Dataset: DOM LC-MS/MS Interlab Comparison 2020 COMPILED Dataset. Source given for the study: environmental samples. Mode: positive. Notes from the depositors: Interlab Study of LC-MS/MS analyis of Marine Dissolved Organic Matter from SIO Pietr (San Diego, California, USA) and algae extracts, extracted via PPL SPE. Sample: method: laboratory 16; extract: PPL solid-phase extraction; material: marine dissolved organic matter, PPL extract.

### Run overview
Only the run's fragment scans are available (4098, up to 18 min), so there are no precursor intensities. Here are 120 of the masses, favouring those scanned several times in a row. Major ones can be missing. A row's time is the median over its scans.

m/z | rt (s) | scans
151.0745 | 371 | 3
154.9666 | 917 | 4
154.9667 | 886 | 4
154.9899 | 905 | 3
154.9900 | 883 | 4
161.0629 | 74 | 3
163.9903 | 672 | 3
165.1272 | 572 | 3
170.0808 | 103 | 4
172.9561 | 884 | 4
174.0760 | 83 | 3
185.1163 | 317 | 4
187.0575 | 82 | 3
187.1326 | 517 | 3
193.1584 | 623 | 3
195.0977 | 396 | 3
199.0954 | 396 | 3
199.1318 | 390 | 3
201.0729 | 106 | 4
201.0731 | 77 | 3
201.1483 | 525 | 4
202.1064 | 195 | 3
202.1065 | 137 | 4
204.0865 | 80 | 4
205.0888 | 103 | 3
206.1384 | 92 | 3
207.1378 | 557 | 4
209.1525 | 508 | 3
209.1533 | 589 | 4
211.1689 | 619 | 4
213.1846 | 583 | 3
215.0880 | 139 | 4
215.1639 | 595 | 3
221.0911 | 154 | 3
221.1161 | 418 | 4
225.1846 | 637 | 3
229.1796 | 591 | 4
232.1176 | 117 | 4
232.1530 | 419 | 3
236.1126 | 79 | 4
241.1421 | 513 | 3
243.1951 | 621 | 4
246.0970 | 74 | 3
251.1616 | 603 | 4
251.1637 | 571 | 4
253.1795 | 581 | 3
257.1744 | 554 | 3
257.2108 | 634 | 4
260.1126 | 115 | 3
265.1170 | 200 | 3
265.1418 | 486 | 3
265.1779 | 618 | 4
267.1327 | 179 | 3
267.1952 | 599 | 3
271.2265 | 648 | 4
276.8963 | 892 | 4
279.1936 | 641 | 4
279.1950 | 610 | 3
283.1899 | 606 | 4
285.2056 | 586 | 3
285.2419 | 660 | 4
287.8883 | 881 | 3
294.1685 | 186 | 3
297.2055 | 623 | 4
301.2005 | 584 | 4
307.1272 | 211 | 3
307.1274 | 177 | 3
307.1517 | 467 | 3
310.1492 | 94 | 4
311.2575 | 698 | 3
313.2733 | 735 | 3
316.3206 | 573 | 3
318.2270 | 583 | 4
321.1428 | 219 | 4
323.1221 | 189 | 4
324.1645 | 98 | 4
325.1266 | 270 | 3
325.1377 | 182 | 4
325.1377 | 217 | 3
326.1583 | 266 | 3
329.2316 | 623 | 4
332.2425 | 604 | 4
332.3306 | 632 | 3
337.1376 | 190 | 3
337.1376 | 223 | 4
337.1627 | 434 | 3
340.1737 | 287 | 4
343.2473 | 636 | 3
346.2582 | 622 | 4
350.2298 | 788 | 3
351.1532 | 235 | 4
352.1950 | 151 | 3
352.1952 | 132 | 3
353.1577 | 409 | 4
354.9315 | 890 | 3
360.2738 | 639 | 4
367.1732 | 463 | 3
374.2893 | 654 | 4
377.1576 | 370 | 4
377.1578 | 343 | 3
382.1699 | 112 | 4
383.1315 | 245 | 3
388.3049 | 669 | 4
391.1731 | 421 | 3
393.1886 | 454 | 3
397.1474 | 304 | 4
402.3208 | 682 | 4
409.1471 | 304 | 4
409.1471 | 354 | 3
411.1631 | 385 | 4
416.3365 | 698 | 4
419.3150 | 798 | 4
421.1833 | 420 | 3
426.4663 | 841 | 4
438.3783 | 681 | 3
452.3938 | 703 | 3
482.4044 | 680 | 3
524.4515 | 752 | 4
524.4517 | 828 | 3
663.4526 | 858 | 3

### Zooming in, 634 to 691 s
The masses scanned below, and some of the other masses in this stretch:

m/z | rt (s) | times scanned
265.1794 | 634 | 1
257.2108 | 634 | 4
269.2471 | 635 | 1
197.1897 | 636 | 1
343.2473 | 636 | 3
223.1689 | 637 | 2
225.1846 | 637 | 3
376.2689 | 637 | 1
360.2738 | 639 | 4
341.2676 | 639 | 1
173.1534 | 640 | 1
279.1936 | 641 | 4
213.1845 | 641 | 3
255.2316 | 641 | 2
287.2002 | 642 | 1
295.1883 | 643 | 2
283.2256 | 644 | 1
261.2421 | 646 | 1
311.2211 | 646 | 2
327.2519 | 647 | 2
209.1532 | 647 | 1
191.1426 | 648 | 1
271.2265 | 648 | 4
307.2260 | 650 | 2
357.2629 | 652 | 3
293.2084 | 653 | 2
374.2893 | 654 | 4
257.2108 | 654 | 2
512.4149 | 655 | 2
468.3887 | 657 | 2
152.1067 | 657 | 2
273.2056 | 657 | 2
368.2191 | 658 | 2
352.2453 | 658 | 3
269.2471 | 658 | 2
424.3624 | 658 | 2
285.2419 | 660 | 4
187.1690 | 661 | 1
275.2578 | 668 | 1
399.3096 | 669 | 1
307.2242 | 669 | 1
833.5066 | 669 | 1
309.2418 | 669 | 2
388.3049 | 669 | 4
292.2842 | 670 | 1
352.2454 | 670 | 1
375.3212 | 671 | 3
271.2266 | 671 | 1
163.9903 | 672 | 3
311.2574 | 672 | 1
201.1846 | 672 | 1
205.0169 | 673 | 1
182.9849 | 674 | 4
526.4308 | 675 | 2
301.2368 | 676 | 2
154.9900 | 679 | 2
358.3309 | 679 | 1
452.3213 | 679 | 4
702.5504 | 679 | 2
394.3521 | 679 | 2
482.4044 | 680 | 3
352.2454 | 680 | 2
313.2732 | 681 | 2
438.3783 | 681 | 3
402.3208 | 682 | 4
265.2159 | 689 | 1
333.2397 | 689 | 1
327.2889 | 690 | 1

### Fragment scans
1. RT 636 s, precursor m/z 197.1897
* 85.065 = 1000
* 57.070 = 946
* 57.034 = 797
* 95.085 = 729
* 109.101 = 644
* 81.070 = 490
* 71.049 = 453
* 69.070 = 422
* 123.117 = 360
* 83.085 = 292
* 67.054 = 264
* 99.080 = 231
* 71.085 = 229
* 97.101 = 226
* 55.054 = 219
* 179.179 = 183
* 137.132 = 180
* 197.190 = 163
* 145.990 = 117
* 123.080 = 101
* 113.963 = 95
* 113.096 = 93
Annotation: Ion formula C13H25O+; adduct and structure open.
Peaks:
- 55.054 = C4H7+
- 57.034 = C3H5O+
- 57.070 = C4H9+
- 67.054 = C5H7+
- 69.070 = C5H9+
- 71.049 = C4H7O+
- 71.085 = C5H11+
- 81.070 = C6H9+
- 83.085 = C6H11+
- 85.065 = C5H9O+
- 95.085 = C7H11+
- 97.101 = C7H13+
- 99.080 = C6H11O+
- 109.101 = C8H13+
- 113.096 = C7H13O+
- 123.117 = C9H15+
- 137.132 = C10H17+
- 179.179 = C13H23+
- 197.190 = C13H25O+ precursor

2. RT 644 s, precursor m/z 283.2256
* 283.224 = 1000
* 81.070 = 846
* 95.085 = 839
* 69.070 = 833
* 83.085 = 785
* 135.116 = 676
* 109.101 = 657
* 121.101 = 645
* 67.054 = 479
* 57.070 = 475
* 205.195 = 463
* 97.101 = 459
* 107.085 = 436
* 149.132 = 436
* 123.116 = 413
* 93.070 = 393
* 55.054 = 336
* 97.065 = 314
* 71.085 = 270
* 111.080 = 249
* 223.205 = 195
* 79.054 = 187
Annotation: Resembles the [M+H-H2O]+ spectrum of MG 16:1 (m/z 311.2581); the precursor differs by -C2H4. Ion formula C17H31O3+. The link is tentative.
Peaks:
- 55.054 = C4H7+
- 57.070 = C4H9+
- 67.054 = C5H7+
- 69.070 = C5H9+
- 71.085 = C5H11+
- 79.054 = C6H7+
- 81.070 = C6H9+
- 83.085 = C6H11+
- 93.070 = C7H9+
- 95.085 = C7H11+
- 97.065 = C6H9O+
- 97.101 = C7H13+
- 107.085 = C8H11+
- 109.101 = C8H13+
- 111.080 = C7H11O+
- 121.101 = C9H13+
- 123.116 = C9H15+
- 135.116 = C10H15+
- 149.132 = C11H17+
- 283.224 = C17H31O3+ precursor

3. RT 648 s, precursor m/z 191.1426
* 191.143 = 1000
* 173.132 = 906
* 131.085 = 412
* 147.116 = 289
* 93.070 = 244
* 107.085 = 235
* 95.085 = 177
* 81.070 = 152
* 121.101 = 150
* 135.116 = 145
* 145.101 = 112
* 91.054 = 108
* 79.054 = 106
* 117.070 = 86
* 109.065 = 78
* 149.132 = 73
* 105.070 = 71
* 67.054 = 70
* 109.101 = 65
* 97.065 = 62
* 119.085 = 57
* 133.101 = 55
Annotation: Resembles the [M+H-2H2O]+ spectrum of Dihydrojasmonic Acid (CCCCCC1C(=O)CCC1CC(=O)O, m/z 177.1274); the precursor differs by +CH2. Ion formula C13H19O+. Probably one more CH2 (methylated form or homolog); the site is not known. The formula is firmer than the structure.
Peaks:
- 67.054 = C5H7+
- 79.054 = C6H7+
- 81.070 = C6H9+
- 91.054 = C7H7+
- 93.070 = C7H9+
- 95.085 = C7H11+
- 97.065 = C6H9O+
- 105.070 = C8H9+
- 107.085 = C8H11+
- 109.065 = C7H9O+
- 109.101 = C8H13+
- 117.070 = C9H9+
- 119.085 = C9H11+
- 121.101 = C9H13+
- 131.085 = C10H11+
- 133.101 = C10H13+
- 135.116 = C10H15+
- 145.101 = C11H13+
- 147.116 = C11H15+
- 149.132 = C11H17+
- 173.132 = C13H17+
- 191.143 = C13H19O+ precursor

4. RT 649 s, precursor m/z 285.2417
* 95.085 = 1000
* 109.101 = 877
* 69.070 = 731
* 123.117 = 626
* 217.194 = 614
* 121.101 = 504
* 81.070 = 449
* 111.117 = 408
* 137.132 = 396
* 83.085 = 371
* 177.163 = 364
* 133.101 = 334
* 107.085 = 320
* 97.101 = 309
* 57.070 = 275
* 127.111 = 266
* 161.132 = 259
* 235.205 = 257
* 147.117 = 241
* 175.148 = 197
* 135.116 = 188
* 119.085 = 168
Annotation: Likely formula C17H32O3 ([M+H]+, ion C17H33O3+).
Peaks:
- 57.070 = C4H9+
- 69.070 = C5H9+
- 81.070 = C6H9+
- 83.085 = C6H11+
- 95.085 = C7H11+
- 97.101 = C7H13+
- 107.085 = C8H11+
- 109.101 = C8H13+
- 111.117 = C8H15+
- 119.085 = C9H11+
- 121.101 = C9H13+
- 123.117 = C9H15+
- 127.111 = C8H15O+
- 133.101 = C10H13+
- 135.116 = C10H15+
- 137.132 = C10H17+
- 147.117 = C11H15+
- 217.194 = C16H25+
- 235.205 = C16H27O+
Candidates for C17H32O3 [M+H]+, with the chance of each:
- 0.10 methyl 12-oxohexadecanoate, CCCCC(=O)CCCCCCCCCCC(=O)OC
- 0.03 methyl 11-oxohexadecanoate, CCCCCC(=O)CCCCCCCCCC(=O)OC
- 0.87 none of these

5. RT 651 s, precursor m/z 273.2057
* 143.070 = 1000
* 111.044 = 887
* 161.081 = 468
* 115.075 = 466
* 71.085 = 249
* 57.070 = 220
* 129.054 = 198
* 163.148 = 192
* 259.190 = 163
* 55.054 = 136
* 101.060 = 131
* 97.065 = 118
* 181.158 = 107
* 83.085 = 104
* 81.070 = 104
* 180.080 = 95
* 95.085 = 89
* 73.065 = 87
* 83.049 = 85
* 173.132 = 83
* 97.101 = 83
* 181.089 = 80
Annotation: Tentatively 1-O-ethyl 6-O-heptyl hexanedioate, CCCCCCCOC(=O)CCCCC(=O)OCC or a related isomer (C15H28O4, [M+H]+).
Peaks:
- 55.054 = C4H7+
- 57.070 = C4H9+
- 71.085 = C5H11+
- 73.065 = C4H9O+
- 81.070 = C6H9+
- 83.049 = C5H7O+
- 83.085 = C6H11+
- 95.085 = C7H11+
- 97.065 = C6H9O+
- 97.101 = C7H13+
- 101.060 = C5H9O2+
- 111.044 = C6H7O2+
- 115.075 = C6H11O2+
- 129.054 = C6H9O3+
- 143.070 = C7H11O3+
- 161.081 = C7H13O4+
- 163.148 = C12H19+
- 173.132 = C13H17+
- 181.158 = C12H21O+
- 259.190 = C14H27O4+

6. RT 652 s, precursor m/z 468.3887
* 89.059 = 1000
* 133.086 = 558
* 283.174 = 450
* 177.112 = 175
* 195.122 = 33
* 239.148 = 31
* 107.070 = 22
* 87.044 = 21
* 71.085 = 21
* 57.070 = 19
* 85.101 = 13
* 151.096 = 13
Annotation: Likely formula C24H50O7 ([M+NH4]+, ion C24H54NO7+). Class: Organooxygen compounds.
Peaks:
- 283.174 = C12H27O7+
Candidates for C24H50O7 [M+NH4]+, with the chance of each:
- 0.38 Hexaethylene glycol monododecyl ether, CCCCCCCCCCCCOCCOCCOCCOCCOCCOCCO
- 0.05 CCCCCCCCCCC(C)OCCOCCOCCOCCOCCOCCO (in silico)
- 0.57 none of these

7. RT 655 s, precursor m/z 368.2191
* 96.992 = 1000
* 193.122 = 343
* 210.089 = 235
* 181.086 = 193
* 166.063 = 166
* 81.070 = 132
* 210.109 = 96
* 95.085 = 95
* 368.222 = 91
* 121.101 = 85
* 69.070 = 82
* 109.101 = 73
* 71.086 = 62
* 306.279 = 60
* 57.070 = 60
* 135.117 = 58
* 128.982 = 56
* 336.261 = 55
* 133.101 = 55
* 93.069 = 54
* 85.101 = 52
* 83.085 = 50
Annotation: Low-mass fragments fit 135.117 C10H15+, 133.101 C10H13+, 121.101 C9H13+, 109.101 C8H13+, 95.085 C7H11+, 93.069 C7H9+, 85.101 C6H13+, 83.085 C6H11+, 81.070 C6H9+, 71.086 C5H11+, 69.070 C5H9+, 57.070 C4H9+. Formula: undetermined. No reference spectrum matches.

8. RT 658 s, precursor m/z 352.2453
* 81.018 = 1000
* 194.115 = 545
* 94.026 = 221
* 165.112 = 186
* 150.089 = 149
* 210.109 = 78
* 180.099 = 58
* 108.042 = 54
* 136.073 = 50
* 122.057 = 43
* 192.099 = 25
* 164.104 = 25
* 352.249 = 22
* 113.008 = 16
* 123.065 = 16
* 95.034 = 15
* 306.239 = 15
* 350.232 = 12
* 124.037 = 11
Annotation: Likely formula C18H35NO4 ([M+Na]+, ion C18H35NNaO4+).
Peaks:
- 94.026 = C3H5NNaO+
- 108.042 = C4H7NNaO+
- 122.057 = C5H9NNaO+
- 136.073 = C6H11NNaO+
- 150.089 = C7H13NNaO+
- 165.112 = C7H17O4+
- 180.099 = C8H15NNaO2+
- 194.115 = C9H17NNaO2+
- 210.109 = C9H17NNaO3+
- 352.249 = C18H35NNaO4+ precursor
Candidates for C18H35NO4 [M+Na]+, with the chance of each:
- 0.19 CCCCCCCCC1OOC(CCCCCCCC(N)=O)O1 (in silico)
- 0.81 none of these

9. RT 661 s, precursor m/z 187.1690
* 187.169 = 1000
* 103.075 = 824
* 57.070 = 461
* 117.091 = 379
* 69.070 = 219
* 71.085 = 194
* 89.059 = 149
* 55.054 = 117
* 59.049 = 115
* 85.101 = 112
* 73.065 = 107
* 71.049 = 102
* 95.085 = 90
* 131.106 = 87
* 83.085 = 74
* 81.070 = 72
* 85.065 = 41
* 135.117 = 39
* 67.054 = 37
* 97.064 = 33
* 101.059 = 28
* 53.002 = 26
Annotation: Likely formula C11H22O2 ([M+H]+, ion C11H23O2+).
Peaks:
- 55.054 = C4H7+
- 57.070 = C4H9+
- 59.049 = C3H7O+
- 67.054 = C5H7+
- 69.070 = C5H9+
- 71.049 = C4H7O+
- 71.085 = C5H11+
- 73.065 = C4H9O+
- 81.070 = C6H9+
- 83.085 = C6H11+
- 85.065 = C5H9O+
- 85.101 = C6H13+
- 95.085 = C7H11+
- 103.075 = C5H11O2+
- 117.091 = C6H13O2+
- 131.106 = C7H15O2+
- 135.117 = C10H15+
- 187.169 = C11H23O2+ precursor
Candidates for C11H22O2 [M+H]+, with the chance of each:
- 0.16 Methyl decanoate, CCCCCCCCCC(=O)OC
- 0.10 Undecanoic acid, CCCCCCCCCCC(=O)O
- 0.74 none of these

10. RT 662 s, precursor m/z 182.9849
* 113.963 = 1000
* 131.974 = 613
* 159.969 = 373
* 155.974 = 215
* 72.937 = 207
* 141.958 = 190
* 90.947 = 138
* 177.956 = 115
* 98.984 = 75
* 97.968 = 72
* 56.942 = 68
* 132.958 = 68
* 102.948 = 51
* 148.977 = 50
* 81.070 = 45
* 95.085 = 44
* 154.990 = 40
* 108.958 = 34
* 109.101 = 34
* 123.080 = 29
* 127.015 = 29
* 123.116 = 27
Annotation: Reads as iron adduct ion (FeC5H7N2O2+).

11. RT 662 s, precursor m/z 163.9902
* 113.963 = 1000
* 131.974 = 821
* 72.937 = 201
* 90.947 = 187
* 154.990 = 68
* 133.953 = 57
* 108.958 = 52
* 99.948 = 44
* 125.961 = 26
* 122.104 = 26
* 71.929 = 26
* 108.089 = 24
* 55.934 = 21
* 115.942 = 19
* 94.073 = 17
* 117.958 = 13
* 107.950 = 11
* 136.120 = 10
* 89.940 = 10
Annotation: Likely inorganic or metal-containing ion.

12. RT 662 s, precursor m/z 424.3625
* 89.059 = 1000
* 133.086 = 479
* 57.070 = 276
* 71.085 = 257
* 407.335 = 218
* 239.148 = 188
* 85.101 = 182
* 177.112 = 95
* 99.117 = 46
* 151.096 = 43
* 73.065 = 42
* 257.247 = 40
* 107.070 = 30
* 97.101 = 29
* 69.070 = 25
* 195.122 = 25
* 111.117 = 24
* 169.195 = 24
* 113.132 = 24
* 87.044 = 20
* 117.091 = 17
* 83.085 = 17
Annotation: Tentatively Laureth-5, CCCCCCCCCCCCOCCOCCOCCOCCOCCO or a related isomer (C22H46O6, [M+NH4]+). Class: Organooxygen compounds.
Peaks:
- 57.070 = C4H9+
- 71.085 = C5H11+
- 73.065 = C4H9O+
- 85.101 = C6H13+
- 99.117 = C7H15+
- 151.096 = C6H15O4+
- 239.148 = C10H23O6+
- 407.335 = C22H47O6+

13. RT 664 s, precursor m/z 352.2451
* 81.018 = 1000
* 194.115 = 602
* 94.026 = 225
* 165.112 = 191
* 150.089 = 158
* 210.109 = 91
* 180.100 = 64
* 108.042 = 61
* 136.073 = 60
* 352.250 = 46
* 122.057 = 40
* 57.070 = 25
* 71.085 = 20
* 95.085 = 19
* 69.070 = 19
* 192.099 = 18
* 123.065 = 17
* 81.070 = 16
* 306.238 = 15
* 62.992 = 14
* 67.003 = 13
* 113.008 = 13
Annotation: Likely formula C18H35NO4 ([M+Na]+, ion C18H35NNaO4+).
Peaks:
- 94.026 = C3H5NNaO+
- 108.042 = C4H7NNaO+
- 136.073 = C6H11NNaO+
- 150.089 = C7H13NNaO+
- 165.112 = C7H17O4+
- 180.100 = C8H15NNaO2+
- 194.115 = C9H17NNaO2+
- 210.109 = C9H17NNaO3+
Candidates for C18H35NO4 [M+Na]+, with the chance of each:
- 0.19 CCCCCCCCC1OOC(CCCCCCCC(N)=O)O1 (in silico)
- 0.81 none of these

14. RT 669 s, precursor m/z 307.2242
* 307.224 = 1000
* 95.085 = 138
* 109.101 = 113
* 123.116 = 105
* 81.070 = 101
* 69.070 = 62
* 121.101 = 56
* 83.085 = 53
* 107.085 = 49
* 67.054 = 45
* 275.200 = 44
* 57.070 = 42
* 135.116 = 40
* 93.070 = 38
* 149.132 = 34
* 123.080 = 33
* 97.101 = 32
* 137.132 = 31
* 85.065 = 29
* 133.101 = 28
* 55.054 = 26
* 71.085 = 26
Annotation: Low-mass fragments fit 137.132 C10H17+, 123.116 C9H15+, 109.101 C8H13+, 107.085 C8H11+, 97.101 C7H13+, 95.085 C7H11+, 93.070 C7H9+, 85.065 C5H9O+, 83.085 C6H11+, 81.070 C6H9+, 71.085 C5H11+, 69.070 C5H9+, 67.054 C5H7+, 57.070 C4H9+, 55.054 C4H7+. Formula candidates: C17H32NaO3+ 0.09. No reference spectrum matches.

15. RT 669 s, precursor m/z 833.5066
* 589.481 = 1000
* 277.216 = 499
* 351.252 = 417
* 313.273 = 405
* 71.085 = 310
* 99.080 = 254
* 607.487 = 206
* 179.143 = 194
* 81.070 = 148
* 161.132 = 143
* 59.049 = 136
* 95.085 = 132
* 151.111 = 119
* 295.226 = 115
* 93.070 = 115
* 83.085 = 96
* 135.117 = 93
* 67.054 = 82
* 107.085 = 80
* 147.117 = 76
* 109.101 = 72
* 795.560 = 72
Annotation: Low-mass fragments fit 161.132 C12H17+, 151.111 C10H15O+, 147.117 C11H15+, 135.117 C10H15+, 109.101 C8H13+, 107.085 C8H11+, 99.080 C6H11O+, 95.085 C7H11+, 93.070 C7H9+, 83.085 C6H11+, 81.070 C6H9+, 71.085 C5H11+, 67.054 C5H7+, 59.049 C3H7O+. Formula: undetermined. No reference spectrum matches.

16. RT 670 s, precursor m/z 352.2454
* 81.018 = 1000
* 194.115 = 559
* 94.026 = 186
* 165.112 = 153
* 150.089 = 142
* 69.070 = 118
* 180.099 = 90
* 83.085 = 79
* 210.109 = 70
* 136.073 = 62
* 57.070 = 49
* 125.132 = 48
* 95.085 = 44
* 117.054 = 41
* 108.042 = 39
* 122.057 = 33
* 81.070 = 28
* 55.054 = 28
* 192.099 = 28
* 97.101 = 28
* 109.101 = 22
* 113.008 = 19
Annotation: Likely formula C18H35NO4 ([M+Na]+, ion C18H35NNaO4+).
Peaks:
- 57.070 = C4H9+
- 69.070 = C5H9+
- 83.085 = C6H11+
- 94.026 = C3H5NNaO+
- 95.085 = C7H11+
- 117.054 = C5H9O3+
- 125.132 = C9H17+
- 136.073 = C6H11NNaO+
- 150.089 = C7H13NNaO+
- 165.112 = C7H17O4+
- 180.099 = C8H15NNaO2+
- 194.115 = C9H17NNaO2+
- 210.109 = C9H17NNaO3+
Candidates for C18H35NO4 [M+Na]+, with the chance of each:
- 0.19 CCCCCCCCC1OOC(CCCCCCCC(N)=O)O1 (in silico)
- 0.81 none of these

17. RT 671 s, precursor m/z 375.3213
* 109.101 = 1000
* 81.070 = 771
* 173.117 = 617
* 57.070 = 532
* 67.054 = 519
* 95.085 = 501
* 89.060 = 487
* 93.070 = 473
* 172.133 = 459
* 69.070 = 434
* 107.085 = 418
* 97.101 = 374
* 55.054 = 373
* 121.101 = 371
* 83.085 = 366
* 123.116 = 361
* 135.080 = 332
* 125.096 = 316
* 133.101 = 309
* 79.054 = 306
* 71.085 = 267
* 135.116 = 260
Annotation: Tentative composition C20H43N2O4+. Another ion of the same compound would help confirm this.
Peaks:
- 55.054 = C4H7+
- 57.070 = C4H9+
- 67.054 = C5H7+
- 69.070 = C5H9+
- 71.085 = C5H11+
- 79.054 = C6H7+
- 81.070 = C6H9+
- 83.085 = C6H11+
- 93.070 = C7H9+
- 95.085 = C7H11+
- 97.101 = C7H13+
- 107.085 = C8H11+
- 109.101 = C8H13+
- 121.101 = C9H13+
- 123.116 = C9H15+
- 125.096 = C8H13O+
- 133.101 = C10H13+
- 135.080 = C9H11O+
- 135.116 = C10H15+
- 172.133 = C9H18NO2+
- 173.117 = C9H17O3+

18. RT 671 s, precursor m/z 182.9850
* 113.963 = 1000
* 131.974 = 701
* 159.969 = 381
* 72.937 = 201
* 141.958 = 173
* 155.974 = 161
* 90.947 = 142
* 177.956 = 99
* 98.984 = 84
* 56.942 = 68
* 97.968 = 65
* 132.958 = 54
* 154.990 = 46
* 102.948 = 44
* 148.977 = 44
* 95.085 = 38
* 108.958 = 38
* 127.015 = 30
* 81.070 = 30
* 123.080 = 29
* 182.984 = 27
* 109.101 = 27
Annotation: Likely inorganic or metal-containing ion.

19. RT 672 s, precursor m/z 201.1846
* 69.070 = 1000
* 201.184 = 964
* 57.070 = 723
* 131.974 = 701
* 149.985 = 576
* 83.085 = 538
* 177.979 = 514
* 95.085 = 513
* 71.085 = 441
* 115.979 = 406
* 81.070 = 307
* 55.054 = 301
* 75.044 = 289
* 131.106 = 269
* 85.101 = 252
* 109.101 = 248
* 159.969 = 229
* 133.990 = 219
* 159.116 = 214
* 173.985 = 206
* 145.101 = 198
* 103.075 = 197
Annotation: Ion formula C12H25O2+; adduct and structure open.
Peaks:
- 55.054 = C4H7+
- 57.070 = C4H9+
- 69.070 = C5H9+
- 71.085 = C5H11+
- 75.044 = C3H7O2+
- 81.070 = C6H9+
- 83.085 = C6H11+
- 85.101 = C6H13+
- 95.085 = C7H11+
- 103.075 = C5H11O2+
- 109.101 = C8H13+
- 131.106 = C7H15O2+
- 201.184 = C12H25O2+ precursor

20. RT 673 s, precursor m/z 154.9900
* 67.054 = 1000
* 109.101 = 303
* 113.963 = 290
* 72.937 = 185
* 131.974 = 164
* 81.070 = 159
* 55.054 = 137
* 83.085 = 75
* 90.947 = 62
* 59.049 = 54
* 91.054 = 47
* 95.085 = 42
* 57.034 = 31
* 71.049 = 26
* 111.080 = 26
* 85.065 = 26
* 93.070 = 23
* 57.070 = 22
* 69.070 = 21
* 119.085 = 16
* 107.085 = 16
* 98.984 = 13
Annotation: Reads as iron adduct ion (FeC4H7N2O+).

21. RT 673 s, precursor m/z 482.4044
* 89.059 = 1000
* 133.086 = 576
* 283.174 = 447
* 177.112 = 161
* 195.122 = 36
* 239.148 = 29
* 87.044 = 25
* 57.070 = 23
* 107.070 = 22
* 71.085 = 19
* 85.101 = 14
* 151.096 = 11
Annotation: Likely formula C25H52O7 ([M+NH4]+, ion C25H56NO7+). Class: Organooxygen compounds.
Peaks:
- 283.174 = C12H27O7+
Candidates for C25H52O7 [M+NH4]+, with the chance of each:
- 0.27 CCCCCCCCCCCCCOCCOCCOCCOCCOCCOCCO
- 0.08 CCCCCCCCCCCC(C)OCCOCCOCCOCCOCCOCCO (in silico)
- 0.65 none of these

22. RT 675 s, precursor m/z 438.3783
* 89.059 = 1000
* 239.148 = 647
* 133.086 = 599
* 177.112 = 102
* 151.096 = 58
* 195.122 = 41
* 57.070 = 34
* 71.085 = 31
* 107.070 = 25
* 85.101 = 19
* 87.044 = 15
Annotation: Likely formula C23H48O6 ([M+NH4]+, ion C23H52NO6+). Class: Organooxygen compounds.
Peaks:
- 151.096 = C6H15O4+
- 195.122 = C8H19O5+
- 239.148 = C10H23O6+
Candidates for C23H48O6 [M+NH4]+, with the chance of each:
- 0.20 2-[2-[2-[2-(2-tridecoxyethoxy)ethoxy]ethoxy]ethoxy]ethanol, CCCCCCCCCCCCCOCCOCCOCCOCCOCCO
- 0.11 CCCCCCCCCCCC(C)OCCOCCOCCOCCOCCO (in silico)
- 0.69 none of these

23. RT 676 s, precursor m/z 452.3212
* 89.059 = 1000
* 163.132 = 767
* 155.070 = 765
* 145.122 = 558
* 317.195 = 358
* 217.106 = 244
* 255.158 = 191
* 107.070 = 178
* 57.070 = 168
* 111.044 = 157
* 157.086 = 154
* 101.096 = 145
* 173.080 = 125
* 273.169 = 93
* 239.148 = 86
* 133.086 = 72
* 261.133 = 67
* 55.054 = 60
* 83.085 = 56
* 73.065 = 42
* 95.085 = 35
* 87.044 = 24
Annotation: [M+NH4]+ of C22H42O8, probably Bis[2-(2-butoxyethoxy)ethyl] hexandioate, CCCCOCCOCCOC(=O)CCCCC(=O)OCCOCCOCCCC.
Peaks:
- 55.054 = C4H7+
- 57.070 = C4H9+ (piece *CCCC)
- 73.065 = C4H9O+ (piece *OCCCC)
- 83.085 = C6H11+
- 89.059 = C4H9O2+
- 101.096 = C6H13O+ (piece *CCOCCCC)
- 107.070 = C4H11O3+
- 111.044 = C6H7O2+
- 133.086 = C6H13O3+
- 145.122 = C8H17O2+ (piece *CCOCCOCCCC)
- 155.070 = C8H11O3+
- 157.086 = C8H13O3+
- 163.132 = C8H19O3+ (piece *OCCOCCOCCCC)
- 173.080 = C8H13O4+
- 217.106 = C10H17O5+
- 239.148 = C10H23O6+
Candidates for C22H42O8 [M+NH4]+, with the chance of each:
- 0.71 Bis[2-(2-butoxyethoxy)ethyl] hexandioate, CCCCOCCOCCOC(=O)CCCCC(=O)OCCOCCOCCCC
- 0.29 none of these

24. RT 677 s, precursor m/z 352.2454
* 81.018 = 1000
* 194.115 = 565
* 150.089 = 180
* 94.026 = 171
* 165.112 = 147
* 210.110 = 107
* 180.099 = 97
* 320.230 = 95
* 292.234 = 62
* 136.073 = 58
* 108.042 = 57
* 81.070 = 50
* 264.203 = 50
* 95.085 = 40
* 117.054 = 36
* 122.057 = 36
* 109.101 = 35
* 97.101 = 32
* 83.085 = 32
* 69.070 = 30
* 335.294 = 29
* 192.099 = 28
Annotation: Likely formula C18H35NO4 ([M+Na]+, ion C18H35NNaO4+).
Peaks:
- 81.070 = C6H9+
- 94.026 = C3H5NNaO+
- 108.042 = C4H7NNaO+
- 136.073 = C6H11NNaO+
- 150.089 = C7H13NNaO+
- 165.112 = C7H17O4+
- 180.099 = C8H15NNaO2+
- 194.115 = C9H17NNaO2+
- 210.110 = C9H17NNaO3+
Candidates for C18H35NO4 [M+Na]+, with the chance of each:
- 0.19 CCCCCCCCC1OOC(CCCCCCCC(N)=O)O1 (in silico)
- 0.81 none of these

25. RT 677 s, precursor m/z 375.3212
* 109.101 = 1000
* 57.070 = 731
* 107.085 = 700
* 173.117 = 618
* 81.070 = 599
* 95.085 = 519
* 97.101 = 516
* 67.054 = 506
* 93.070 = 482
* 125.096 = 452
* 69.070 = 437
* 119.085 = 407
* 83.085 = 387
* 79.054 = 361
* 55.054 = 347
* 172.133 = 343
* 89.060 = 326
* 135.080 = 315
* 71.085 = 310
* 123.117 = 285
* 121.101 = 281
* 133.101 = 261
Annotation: Formula candidates: C20H43N2O4+ 0.65. Under C20H43N2O4+: peaks explained: 173.117 C9H17O3+, 172.133 C9H18NO2+, 135.080 C9H11O+, 133.101 C10H13+, 125.096 C8H13O+, 123.117 C9H15+, 121.101 C9H13+, 119.085 C9H11+, 109.101 C8H13+, 107.085 C8H11+, 97.101 C7H13+, 95.085 C7H11+, 93.070 C7H9+, 83.085 C6H11+, 81.070 C6H9+, 79.054 C6H7+, 71.085 C5H11+, 69.070 C5H9+, 67.054 C5H7+, 57.070 C4H9+, 55.054 C4H7+. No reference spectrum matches. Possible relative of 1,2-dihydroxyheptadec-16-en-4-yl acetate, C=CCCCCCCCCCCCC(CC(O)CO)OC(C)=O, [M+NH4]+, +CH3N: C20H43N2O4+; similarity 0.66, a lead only.

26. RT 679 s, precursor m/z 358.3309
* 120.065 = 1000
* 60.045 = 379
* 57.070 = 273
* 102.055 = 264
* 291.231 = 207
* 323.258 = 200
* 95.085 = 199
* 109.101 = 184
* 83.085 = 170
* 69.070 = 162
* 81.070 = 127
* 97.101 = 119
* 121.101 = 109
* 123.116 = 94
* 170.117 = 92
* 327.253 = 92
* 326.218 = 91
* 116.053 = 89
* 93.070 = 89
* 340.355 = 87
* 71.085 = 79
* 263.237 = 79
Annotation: Tentative composition C21H44NO3+.
Peaks:
- 57.070 = C4H9+
- 69.070 = C5H9+
- 71.085 = C5H11+
- 81.070 = C6H9+
- 83.085 = C6H11+
- 93.070 = C7H9+
- 95.085 = C7H11+
- 97.101 = C7H13+
- 109.101 = C8H13+
- 121.101 = C9H13+
- 123.116 = C9H15+
- 170.117 = C9H16NO2+
- 263.237 = C18H31O+

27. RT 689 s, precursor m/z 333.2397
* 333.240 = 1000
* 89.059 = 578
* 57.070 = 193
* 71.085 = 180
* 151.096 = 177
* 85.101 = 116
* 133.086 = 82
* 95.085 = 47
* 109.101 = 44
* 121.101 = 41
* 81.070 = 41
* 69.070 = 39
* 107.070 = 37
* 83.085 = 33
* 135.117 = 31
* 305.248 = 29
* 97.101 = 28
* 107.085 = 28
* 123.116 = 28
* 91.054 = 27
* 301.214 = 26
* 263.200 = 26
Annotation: Ion formula C19H34NaO3+; adduct and structure open. Another ion of the same compound would help confirm this.
Peaks:
- 57.070 = C4H9+
- 69.070 = C5H9+
- 71.085 = C5H11+
- 81.070 = C6H9+
- 83.085 = C6H11+
- 85.101 = C6H13+
- 91.054 = C7H7+
- 95.085 = C7H11+
- 97.101 = C7H13+
- 107.070 = C4H11O3+
- 107.085 = C8H11+
- 109.101 = C8H13+
- 121.101 = C9H13+
- 123.116 = C9H15+
- 135.117 = C10H15+
- 263.200 = C17H27O2+
- 301.214 = C18H30NaO2+
- 333.240 = C19H34NaO3+ precursor

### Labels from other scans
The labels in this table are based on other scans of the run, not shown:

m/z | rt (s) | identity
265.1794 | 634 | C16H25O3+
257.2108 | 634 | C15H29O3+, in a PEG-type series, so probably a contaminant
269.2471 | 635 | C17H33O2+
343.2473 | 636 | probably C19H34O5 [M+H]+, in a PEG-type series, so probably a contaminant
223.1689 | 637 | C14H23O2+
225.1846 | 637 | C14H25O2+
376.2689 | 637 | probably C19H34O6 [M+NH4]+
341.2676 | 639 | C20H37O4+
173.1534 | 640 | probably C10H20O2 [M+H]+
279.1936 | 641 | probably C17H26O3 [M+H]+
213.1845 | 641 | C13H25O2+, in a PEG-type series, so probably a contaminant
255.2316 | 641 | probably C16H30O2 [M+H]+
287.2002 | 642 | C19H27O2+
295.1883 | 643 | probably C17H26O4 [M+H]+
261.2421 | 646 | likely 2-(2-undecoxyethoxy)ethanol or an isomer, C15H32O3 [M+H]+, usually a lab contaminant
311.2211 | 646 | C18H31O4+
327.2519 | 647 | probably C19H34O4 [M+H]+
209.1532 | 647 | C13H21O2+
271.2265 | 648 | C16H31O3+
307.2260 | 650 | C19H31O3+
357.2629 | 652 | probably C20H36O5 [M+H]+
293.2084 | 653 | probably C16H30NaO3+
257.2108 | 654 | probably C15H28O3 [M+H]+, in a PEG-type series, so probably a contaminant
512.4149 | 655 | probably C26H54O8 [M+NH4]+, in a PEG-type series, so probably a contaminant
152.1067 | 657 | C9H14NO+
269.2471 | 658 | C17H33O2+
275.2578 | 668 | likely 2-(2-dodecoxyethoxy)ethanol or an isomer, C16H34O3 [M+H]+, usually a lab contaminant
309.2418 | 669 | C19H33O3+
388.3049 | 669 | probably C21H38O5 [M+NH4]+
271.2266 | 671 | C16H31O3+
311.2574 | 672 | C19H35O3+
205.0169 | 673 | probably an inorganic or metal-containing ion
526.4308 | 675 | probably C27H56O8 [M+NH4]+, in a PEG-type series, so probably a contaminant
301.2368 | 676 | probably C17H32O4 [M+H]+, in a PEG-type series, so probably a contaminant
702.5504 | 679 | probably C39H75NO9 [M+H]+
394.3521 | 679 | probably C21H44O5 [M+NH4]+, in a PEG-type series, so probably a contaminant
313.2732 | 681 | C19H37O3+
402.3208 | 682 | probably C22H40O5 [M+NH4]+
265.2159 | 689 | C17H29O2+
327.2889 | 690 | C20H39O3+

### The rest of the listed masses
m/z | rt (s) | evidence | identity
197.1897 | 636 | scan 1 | C13H25O+
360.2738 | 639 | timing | probably [M+NH4]+ of the molecule that gives 343.2473 (C19H34O5), in a PEG-type series, so probably a contaminant
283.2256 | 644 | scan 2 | C17H31O3+
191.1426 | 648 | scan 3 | C13H19O+
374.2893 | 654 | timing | probably [M+NH4]+ of the molecule that gives 357.2629 (C20H36O5)
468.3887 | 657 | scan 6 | probably C24H50O7 [M+NH4]+, in a PEG-type series, so probably a contaminant
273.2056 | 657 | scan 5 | tentatively 1-O-ethyl 6-O-heptyl hexanedioate or an isomer, C15H28O4 [M+H]+, usually a lab contaminant
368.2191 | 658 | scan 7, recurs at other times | unlabelled (perhaps background, or a peak's tail)
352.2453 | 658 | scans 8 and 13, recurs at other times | probably C18H35NO4 [M+Na]+ (perhaps background, or a peak's tail)
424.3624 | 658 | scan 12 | tentatively Laureth-5 or an isomer, C22H46O6 [M+NH4]+, usually a lab contaminant
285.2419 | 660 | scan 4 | probably C17H32O3 [M+H]+
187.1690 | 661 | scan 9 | probably C11H22O2 [M+H]+
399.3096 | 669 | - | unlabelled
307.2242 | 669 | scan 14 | unlabelled
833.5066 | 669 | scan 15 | unlabelled
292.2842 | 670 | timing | probably [M+NH4]+ of the molecule that gives 275.2578 (likely 2-(2-dodecoxyethoxy)ethanol or an isomer), usually a lab contaminant
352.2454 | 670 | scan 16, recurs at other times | probably C18H35NO4 [M+Na]+ (perhaps background, or a peak's tail)
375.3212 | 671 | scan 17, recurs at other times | tentatively C20H43N2O4+ (perhaps background, or a peak's tail)
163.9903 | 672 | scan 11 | probably an inorganic or metal-containing ion
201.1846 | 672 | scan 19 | C12H25O2+
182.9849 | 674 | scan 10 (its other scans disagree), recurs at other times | probably an iron adduct ion (perhaps background, or a peak's tail)
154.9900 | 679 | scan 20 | probably an iron adduct ion
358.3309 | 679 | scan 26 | tentatively C21H44NO3+
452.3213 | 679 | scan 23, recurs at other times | likely Bis[2-(2-butoxyethoxy)ethyl] hexandioate, C22H42O8 [M+NH4]+, usually a lab contaminant (perhaps background, or a peak's tail)
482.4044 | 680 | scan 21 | probably C25H52O7 [M+NH4]+, in a PEG-type series, so probably a contaminant
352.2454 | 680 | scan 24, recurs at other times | probably C18H35NO4 [M+Na]+ (perhaps background, or a peak's tail)
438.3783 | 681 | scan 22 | probably C23H48O6 [M+NH4]+, in a PEG-type series, so probably a contaminant
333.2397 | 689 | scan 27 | probably C19H34NaO3+

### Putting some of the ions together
- At 636 s, 2 masses probably come from one molecule, C19H34O5, in a PEG-type series, so probably a contaminant: 343.2473 [M+H]+ and 360.2738 [M+NH4]+.
- At 652 s, 2 masses probably come from one molecule, C20H36O5: 357.2629 [M+H]+ and 374.2893 [M+NH4]+.
- At 668 s, 2 masses probably come from one molecule, likely 2-(2-dodecoxyethoxy)ethanol or an isomer (C16H34O3), usually a lab contaminant: 275.2578 [M+H]+ and 292.2842 [M+NH4]+.